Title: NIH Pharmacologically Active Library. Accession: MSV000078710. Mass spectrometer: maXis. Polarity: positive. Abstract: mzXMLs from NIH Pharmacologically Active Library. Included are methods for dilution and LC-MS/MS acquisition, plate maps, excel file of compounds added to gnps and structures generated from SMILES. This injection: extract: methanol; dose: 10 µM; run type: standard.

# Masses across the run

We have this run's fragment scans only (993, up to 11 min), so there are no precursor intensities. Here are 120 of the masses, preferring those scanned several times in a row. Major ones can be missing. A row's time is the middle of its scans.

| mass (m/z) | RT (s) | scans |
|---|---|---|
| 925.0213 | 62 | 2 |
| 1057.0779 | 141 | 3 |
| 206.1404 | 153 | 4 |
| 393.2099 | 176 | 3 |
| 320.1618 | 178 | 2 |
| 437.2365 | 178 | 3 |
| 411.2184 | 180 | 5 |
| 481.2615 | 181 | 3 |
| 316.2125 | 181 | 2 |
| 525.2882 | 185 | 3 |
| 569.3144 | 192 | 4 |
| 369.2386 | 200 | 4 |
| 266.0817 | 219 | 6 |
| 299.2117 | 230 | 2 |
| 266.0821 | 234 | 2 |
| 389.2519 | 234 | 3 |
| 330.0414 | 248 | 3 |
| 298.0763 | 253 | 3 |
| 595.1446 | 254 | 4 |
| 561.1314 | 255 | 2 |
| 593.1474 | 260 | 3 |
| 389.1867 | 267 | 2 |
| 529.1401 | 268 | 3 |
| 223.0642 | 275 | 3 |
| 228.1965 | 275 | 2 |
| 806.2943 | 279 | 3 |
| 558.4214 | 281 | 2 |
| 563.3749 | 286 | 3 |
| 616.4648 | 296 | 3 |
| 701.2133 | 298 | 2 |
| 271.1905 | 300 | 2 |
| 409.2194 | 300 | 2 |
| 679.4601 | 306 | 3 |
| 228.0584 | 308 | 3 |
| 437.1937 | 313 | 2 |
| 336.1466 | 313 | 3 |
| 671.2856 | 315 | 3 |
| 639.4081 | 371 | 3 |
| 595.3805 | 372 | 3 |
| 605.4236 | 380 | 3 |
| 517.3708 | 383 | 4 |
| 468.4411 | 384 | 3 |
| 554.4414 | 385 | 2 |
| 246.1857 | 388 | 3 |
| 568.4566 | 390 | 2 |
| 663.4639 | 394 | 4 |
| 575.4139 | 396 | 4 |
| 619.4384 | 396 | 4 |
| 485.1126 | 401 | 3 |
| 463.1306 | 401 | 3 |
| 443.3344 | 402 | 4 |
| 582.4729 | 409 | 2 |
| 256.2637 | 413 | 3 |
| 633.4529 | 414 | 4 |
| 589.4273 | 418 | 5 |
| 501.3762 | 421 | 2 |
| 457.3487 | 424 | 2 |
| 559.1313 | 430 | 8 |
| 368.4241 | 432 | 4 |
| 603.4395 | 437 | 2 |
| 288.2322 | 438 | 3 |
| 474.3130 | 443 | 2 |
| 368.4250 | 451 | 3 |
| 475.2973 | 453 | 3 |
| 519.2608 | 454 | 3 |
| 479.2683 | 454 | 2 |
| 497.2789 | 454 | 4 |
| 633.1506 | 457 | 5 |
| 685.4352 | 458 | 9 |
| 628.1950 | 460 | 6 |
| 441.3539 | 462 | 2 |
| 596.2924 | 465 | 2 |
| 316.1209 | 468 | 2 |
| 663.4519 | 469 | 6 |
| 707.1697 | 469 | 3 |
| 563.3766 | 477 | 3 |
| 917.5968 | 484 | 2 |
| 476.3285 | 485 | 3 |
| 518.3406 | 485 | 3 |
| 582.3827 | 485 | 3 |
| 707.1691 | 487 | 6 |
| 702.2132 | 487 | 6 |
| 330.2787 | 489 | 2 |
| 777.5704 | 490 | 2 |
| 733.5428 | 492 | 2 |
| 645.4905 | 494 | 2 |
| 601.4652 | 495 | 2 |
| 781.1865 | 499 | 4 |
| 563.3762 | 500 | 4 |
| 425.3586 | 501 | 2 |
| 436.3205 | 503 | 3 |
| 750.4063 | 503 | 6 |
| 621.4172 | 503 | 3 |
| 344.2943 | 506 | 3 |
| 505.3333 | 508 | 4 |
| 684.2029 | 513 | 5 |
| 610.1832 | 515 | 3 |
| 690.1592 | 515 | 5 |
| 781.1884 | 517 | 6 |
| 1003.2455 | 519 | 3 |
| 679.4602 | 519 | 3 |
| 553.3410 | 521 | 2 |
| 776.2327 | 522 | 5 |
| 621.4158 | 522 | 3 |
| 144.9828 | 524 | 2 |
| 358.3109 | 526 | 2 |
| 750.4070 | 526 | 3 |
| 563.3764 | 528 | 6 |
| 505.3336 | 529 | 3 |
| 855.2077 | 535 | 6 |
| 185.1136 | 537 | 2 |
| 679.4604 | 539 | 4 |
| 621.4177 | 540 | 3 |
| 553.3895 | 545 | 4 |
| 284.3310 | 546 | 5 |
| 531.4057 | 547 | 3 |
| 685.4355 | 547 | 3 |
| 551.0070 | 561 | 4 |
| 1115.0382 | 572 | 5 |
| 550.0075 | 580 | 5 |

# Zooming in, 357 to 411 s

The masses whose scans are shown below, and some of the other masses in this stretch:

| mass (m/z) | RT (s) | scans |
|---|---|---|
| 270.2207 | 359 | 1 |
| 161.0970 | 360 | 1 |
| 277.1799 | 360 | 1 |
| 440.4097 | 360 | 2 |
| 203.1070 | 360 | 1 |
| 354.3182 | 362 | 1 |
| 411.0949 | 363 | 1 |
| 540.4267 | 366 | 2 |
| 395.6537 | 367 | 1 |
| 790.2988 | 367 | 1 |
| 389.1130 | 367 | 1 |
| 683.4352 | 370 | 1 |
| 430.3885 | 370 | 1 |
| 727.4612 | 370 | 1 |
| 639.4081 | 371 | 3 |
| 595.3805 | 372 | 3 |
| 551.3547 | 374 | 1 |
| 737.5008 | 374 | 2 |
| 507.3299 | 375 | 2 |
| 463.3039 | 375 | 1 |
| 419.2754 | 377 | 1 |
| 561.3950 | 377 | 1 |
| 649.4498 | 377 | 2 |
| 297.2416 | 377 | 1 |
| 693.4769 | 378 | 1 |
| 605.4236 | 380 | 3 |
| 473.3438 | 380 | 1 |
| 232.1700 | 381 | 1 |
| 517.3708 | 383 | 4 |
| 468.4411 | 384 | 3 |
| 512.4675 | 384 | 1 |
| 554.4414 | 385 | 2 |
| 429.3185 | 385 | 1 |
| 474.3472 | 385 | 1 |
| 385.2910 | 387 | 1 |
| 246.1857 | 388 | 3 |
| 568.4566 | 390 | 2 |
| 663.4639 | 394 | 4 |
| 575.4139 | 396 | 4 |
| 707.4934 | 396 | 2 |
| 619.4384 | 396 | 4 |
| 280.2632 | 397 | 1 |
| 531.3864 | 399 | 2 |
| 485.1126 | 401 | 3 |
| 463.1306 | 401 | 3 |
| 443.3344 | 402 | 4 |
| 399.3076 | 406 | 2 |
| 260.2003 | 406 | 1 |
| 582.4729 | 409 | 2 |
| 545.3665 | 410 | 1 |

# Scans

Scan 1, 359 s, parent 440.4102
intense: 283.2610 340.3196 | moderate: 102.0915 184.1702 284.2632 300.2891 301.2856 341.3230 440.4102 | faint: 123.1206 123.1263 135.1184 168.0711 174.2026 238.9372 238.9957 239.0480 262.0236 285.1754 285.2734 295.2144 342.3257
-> C27H54NO3+; most likely C27H53NO3 as [M+H]+. No structure assigned. Likely class: Fatty Acyls.
Fragment ions:
102.0915: C5H12NO+
184.1702: C11H22NO+
283.2610: C18H35O2+
300.2891: C18H38NO2+
340.3196: C21H42NO2+
440.4102: C27H54NO3+ precursor
Chance of each structure for C27H53NO3 [M+H]+:
CCCCCCCCCCCCCCCC(=O)OCCN1C(C)(C)CC(O)CC1(C)C (in silico): 0.21
none of these: 0.79

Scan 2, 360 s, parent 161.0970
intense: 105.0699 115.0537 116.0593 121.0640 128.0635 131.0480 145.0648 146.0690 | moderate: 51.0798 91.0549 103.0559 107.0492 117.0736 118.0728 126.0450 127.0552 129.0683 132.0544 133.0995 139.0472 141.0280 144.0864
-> Ion formula C11H13O+; adduct and structure open.
Fragment ions:
91.0549: C7H7+ (loss of C4H6O)
105.0699: C8H9+ (loss of C3H4O)
107.0492: C7H7O+ (loss of C4H6)
115.0537: C9H7+ (loss of C2H6O)
121.0640: C8H9O+ (loss of C3H4)
127.0552: C10H7+
129.0683: C10H9+ (loss of CH4O)
131.0480: C9H7O+ (loss of C2H6)
133.0995: C10H13+ (loss of CO)
145.0648: C10H9O+ (loss of CH4)

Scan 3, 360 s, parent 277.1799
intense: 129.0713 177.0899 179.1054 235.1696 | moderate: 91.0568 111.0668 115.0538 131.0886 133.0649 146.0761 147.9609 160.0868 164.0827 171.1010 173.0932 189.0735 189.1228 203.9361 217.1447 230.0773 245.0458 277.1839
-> Tentative composition C17H25O3+. Some main peaks are unassigned, so the spectrum may be mixed.

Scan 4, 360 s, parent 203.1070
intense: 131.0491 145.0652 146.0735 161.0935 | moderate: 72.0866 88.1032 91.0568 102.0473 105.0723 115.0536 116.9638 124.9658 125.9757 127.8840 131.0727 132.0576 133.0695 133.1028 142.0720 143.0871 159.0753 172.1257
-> Tentative composition C13H15O2+. Some main peaks are unassigned, so the spectrum may be mixed.

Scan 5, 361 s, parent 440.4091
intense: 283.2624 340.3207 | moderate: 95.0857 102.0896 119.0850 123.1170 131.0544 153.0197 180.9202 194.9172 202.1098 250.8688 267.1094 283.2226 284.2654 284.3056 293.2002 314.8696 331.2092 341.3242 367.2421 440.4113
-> C27H54NO3+; most likely C27H53NO3 as [M+H]+. No structure assigned. Likely class: Fatty Acyls. A better scan would help confirm this.
Fragment ions:
95.0857: C7H11+
102.0896: C5H12NO+
119.0850: C9H11+
123.1170: C9H15+
283.2226: C17H31O3+
283.2624: C18H35O2+
340.3207: C21H42NO2+
440.4113: C27H54NO3+ precursor
Chance of each structure for C27H53NO3 [M+H]+:
CCCCCCCCCCCCCCCC(=O)OCCN1C(C)(C)CC(O)CC1(C)C (in silico): 0.19
none of these: 0.81

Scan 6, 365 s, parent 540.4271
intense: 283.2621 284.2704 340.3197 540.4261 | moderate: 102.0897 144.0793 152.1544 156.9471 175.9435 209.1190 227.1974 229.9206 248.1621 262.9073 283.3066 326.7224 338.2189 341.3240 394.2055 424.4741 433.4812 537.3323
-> Tentative composition C31H58NO6+.

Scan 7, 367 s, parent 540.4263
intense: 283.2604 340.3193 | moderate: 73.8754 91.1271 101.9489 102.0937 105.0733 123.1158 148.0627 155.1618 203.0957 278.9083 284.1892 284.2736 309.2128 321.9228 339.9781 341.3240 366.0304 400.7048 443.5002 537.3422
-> Tentative composition C31H58NO6+.

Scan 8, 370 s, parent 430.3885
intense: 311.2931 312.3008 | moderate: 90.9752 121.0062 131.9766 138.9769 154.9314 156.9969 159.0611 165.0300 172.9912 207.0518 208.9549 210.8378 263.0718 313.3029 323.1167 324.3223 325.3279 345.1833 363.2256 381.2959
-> Tentative composition C25H52NO4+. Some main peaks are unassigned, so the spectrum may be mixed.

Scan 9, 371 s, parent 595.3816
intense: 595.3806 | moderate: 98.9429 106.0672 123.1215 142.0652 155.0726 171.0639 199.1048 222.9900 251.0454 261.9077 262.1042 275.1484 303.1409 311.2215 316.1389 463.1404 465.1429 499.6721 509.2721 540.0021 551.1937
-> Tentative composition C33H55O9+. A better scan would help confirm this.

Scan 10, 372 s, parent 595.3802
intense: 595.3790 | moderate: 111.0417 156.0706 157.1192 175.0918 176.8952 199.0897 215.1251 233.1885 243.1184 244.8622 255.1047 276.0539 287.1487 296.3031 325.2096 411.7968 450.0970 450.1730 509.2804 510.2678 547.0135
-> Tentative composition C33H55O9+. A better scan would help confirm this.

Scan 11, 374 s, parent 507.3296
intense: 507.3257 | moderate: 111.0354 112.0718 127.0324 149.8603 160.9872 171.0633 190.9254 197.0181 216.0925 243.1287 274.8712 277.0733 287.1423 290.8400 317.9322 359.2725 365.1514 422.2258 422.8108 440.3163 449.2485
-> Tentative composition C29H47O7+. A better scan would help confirm this.

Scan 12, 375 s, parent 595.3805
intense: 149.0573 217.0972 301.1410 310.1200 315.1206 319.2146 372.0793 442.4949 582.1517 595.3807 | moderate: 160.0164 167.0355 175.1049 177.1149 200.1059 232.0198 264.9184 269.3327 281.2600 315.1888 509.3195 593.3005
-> Tentative composition C33H55O9+. A better scan would help confirm this. Some main peaks are unassigned, so the spectrum may be mixed.

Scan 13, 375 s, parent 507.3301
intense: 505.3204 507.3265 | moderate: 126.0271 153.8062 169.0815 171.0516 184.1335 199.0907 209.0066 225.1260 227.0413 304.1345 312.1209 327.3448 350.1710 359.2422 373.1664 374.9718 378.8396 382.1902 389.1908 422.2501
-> Tentative composition C29H47O7+. A better scan would help confirm this. Some main peaks are unassigned, so the spectrum may be mixed.

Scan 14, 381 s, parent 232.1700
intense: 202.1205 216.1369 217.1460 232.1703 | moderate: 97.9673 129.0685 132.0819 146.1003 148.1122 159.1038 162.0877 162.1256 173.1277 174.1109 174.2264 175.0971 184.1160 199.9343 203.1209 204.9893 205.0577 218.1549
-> Tentative composition C15H22NO+.
Fragment ions:
129.0685: C10H9+
132.0819: C9H10N+
148.1122: C10H14N+ (loss of C5H8O)
162.1256: C11H16N+ (loss of C4H6O)
202.1205: C13H16NO+ (loss of C2H6)
216.1369: C14H18NO+ (loss of CH4)
218.1549: C14H20NO+ (loss of CH2)
232.1703: C15H22NO+ precursor

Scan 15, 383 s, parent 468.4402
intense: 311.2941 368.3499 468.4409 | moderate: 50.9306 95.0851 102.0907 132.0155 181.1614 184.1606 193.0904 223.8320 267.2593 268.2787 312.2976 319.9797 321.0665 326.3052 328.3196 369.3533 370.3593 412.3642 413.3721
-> Likely CCCCCCCCCCCCCCCCCC(=O)OCCN1C(C)(C)CC(O)CC1(C)C or a close isomer (C29H57NO3, [M+H]+). Likely class: Fatty Acyls.
Fragment ions:
95.0851: C7H11+
102.0907: C5H12NO+
311.2941: C20H39O2+
326.3052: C20H40NO2+
328.3196: C20H42NO2+
368.3499: C23H46NO2+
468.4409: C29H58NO3+ precursor

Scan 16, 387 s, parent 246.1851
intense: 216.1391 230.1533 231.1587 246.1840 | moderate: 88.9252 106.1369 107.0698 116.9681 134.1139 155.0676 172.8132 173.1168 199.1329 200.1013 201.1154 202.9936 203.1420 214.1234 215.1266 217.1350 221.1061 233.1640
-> Tentative composition C16H24NO+. A better scan would help confirm this.
Fragment ions:
203.1420: C14H19O+ (loss of C2H5N)
216.1391: C14H18NO+ (loss of C2H6)
230.1533: C15H20NO+ (loss of CH4)
246.1840: C16H24NO+ precursor

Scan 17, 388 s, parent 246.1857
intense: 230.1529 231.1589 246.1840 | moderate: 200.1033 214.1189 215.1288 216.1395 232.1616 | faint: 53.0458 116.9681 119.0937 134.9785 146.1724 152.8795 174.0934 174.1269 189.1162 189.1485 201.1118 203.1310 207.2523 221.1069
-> C16H24NO+; most likely C16H23NO as [M+H]+. No structure assigned.
Fragment ions:
174.1269: C12H16N+ (loss of C4H8O)
216.1395: C14H18NO+ (loss of C2H6)
230.1529: C15H20NO+ (loss of CH4)
246.1840: C16H24NO+ precursor
Chance of each structure for C16H23NO [M+H]+:
5,7-ditert-butyl-2-methyl-1,3-benzoxazole, Cc1nc2cc(C(C)(C)C)cc(C(C)(C)C)c2o1: 0.33
6,8-ditert-butyl-2H-pyrano[2,3-c]pyridine, CC(C)(C)c1cc2c(c(C(C)(C)C)n1)OCC=C2: 0.04
none of these: 0.63

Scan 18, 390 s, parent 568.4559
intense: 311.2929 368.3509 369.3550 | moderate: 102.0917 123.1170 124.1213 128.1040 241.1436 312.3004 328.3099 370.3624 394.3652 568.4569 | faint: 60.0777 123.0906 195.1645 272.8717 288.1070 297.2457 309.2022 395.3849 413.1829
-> C33H62NO6+; most likely C33H61NO6 as [M+H]+. No structure assigned.
Fragment ions:
102.0917: C5H12NO+
123.1170: C9H15+
241.1436: C13H21O4+
311.2929: C20H39O2+
368.3509: C23H46NO2+
394.3652: C25H48NO2+
395.3849: C26H51O2+
568.4569: C33H62NO6+ precursor
Chance of each structure for C33H61NO6 [M+H]+:
CCCCCCCCCCCCCCCCCC(=O)OCCN1C(C)(C)CC(OC(=O)CCC(=O)O)CC1(C)C (in silico): 0.21
none of these: 0.79

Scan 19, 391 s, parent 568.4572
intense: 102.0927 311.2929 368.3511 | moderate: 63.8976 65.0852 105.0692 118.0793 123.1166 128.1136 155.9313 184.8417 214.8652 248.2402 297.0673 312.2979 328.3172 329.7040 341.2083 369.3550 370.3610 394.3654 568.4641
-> C33H62NO6+; most likely C33H61NO6 as [M+H]+. No structure assigned.
Fragment ions:
102.0927: C5H12NO+
105.0692: C8H9+
123.1166: C9H15+
311.2929: C20H39O2+
328.3172: C20H42NO2+
368.3511: C23H46NO2+
394.3654: C25H48NO2+
Chance of each structure for C33H61NO6 [M+H]+:
CCCCCCCCCCCCCCCCCC(=O)OCCN1C(C)(C)CC(OC(=O)CCC(=O)O)CC1(C)C (in silico): 0.21
none of these: 0.79

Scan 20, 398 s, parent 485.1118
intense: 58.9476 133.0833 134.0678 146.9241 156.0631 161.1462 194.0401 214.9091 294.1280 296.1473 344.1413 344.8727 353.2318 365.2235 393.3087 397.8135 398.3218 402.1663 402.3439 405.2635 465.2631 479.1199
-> Tentative composition C23H21F3N2NaO3S+. Another ion of the same compound would help confirm this. Some main peaks are unassigned, so the spectrum may be mixed.

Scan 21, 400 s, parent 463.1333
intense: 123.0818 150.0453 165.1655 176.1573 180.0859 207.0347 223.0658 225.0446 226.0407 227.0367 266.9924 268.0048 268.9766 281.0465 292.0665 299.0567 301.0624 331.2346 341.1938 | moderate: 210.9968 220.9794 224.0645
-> Likely siloxane background ion.

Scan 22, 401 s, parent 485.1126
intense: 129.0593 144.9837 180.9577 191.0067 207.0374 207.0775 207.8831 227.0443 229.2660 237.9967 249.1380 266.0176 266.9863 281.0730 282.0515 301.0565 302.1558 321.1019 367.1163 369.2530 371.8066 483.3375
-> Tentative composition C23H21F3N2NaO3S+. Another ion of the same compound would help confirm this.
Fragment ions:
180.9577: C5F3O2S+

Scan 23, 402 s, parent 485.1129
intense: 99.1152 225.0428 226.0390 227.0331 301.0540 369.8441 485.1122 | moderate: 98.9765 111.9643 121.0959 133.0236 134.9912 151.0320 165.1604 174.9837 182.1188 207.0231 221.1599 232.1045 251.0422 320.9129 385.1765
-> Ion formula C23H21F3N2NaO3S+; adduct and structure open. Another ion of the same compound would help confirm this.
Fragment ions:
99.1152: C7H15+
121.0959: C4H13N2O2+
485.1122: C23H21F3N2NaO3S+ precursor

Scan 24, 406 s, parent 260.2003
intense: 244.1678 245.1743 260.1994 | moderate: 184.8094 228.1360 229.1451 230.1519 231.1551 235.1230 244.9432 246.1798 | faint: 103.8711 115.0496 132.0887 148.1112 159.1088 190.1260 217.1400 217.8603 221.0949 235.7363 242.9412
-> Tentative composition C17H26NO+. A better scan would help confirm this.
Fragment ions:
148.1112: C10H14N+
230.1519: C15H20NO+ (loss of C2H6)
244.1678: C16H22NO+ (loss of CH4)
260.1994: C17H26NO+ precursor

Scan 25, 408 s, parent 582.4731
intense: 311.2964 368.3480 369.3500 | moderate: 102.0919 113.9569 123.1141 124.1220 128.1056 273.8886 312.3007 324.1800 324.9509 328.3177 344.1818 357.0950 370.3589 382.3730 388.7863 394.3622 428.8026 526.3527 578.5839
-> Tentative composition C34H64NO6+. A better scan would help confirm this.
Fragment ions:
102.0919: C5H12NO+
128.1056: C7H14NO+
311.2964: C20H39O2+
328.3177: C20H42NO2+
368.3480: C23H46NO2+
394.3622: C25H48NO2+

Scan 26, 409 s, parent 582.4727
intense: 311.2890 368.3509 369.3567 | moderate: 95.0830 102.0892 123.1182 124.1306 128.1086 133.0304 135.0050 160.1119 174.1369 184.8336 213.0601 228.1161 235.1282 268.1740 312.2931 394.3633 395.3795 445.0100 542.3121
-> Tentative composition C34H64NO6+. A better scan would help confirm this.

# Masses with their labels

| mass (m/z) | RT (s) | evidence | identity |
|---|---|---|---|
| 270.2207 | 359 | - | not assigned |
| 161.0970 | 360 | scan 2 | C11H13O+ |
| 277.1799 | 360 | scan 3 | tentatively C17H25O3+ (the spectrum may be mixed) |
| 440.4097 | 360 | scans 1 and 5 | probably C27H53NO3 [M+H]+ |
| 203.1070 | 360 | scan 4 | tentatively C13H15O2+ (the spectrum may be mixed) |
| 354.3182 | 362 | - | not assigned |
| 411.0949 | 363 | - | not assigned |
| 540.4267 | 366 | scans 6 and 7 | tentatively C31H58NO6+ |
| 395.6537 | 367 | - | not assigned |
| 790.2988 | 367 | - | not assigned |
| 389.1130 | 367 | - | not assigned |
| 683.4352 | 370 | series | likely an ethoxylated polymer, one of a series with steps of C2H4O |
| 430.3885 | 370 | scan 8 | tentatively C25H52NO4+ (the spectrum may be mixed) |
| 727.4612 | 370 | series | likely an ethoxylated polymer, one of a series with steps of C2H4O |
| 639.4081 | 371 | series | likely an ethoxylated polymer, one of a series with steps of C2H4O |
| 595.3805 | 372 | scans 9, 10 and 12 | tentatively C33H55O9+, in a PEG-type series, so probably a contaminant |
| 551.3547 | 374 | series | likely an ethoxylated polymer, one of a series with steps of C2H4O |
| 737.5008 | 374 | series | likely an ethoxylated polymer, one of a series with steps of C2H4O |
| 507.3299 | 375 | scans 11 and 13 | tentatively C29H47O7+, in a PEG-type series, so probably a contaminant |
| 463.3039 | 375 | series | likely an ethoxylated polymer, one of a series with steps of C2H4O |
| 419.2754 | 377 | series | likely an ethoxylated polymer, one of a series with steps of C2H4O |
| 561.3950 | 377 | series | likely an ethoxylated polymer, one of a series with steps of C2H4O |
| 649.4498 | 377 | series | likely an ethoxylated polymer, one of a series with steps of C2H4O |
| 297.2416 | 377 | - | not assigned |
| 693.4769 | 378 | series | likely an ethoxylated polymer, one of a series with steps of C2H4O |
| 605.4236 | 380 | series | likely an ethoxylated polymer, one of a series with steps of C2H4O |
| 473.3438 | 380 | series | likely an ethoxylated polymer, one of a series with steps of C2H4O |
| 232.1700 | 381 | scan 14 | tentatively C15H22NO+ |
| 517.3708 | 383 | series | likely an ethoxylated polymer, one of a series with steps of C2H4O |
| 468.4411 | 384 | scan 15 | likely CCCCCCCCCCCCCCCCCC(=O)OCCN1C(C)(C)CC(O)CC1(C)C or an isomer, C29H57NO3 [M+H]+, usually a lab contaminant |
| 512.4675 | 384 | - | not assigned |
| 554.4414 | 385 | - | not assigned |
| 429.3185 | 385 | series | likely an ethoxylated polymer, one of a series with steps of C2H4O |
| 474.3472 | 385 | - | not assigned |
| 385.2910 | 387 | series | likely an ethoxylated polymer, one of a series with steps of C2H4O |
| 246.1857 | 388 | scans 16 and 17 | probably C16H23NO [M+H]+ |
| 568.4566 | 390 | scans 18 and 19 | probably C33H61NO6 [M+H]+ |
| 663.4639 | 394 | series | likely an ethoxylated polymer, one of a series with steps of C2H4O |
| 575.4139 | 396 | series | likely an ethoxylated polymer, one of a series with steps of C2H4O |
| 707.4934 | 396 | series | likely an ethoxylated polymer, one of a series with steps of C2H4O |
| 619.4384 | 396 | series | likely an ethoxylated polymer, one of a series with steps of C2H4O |
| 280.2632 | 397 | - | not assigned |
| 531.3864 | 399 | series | likely an ethoxylated polymer, one of a series with steps of C2H4O |
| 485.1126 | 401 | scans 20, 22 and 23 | tentatively C23H21F3N2NaO3S+ (the spectrum may be mixed) |
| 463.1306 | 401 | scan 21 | probably a siloxane background ion |
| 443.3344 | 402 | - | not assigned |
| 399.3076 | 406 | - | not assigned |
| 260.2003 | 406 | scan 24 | tentatively C17H26NO+ |
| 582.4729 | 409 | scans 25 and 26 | tentatively C34H64NO6+ |
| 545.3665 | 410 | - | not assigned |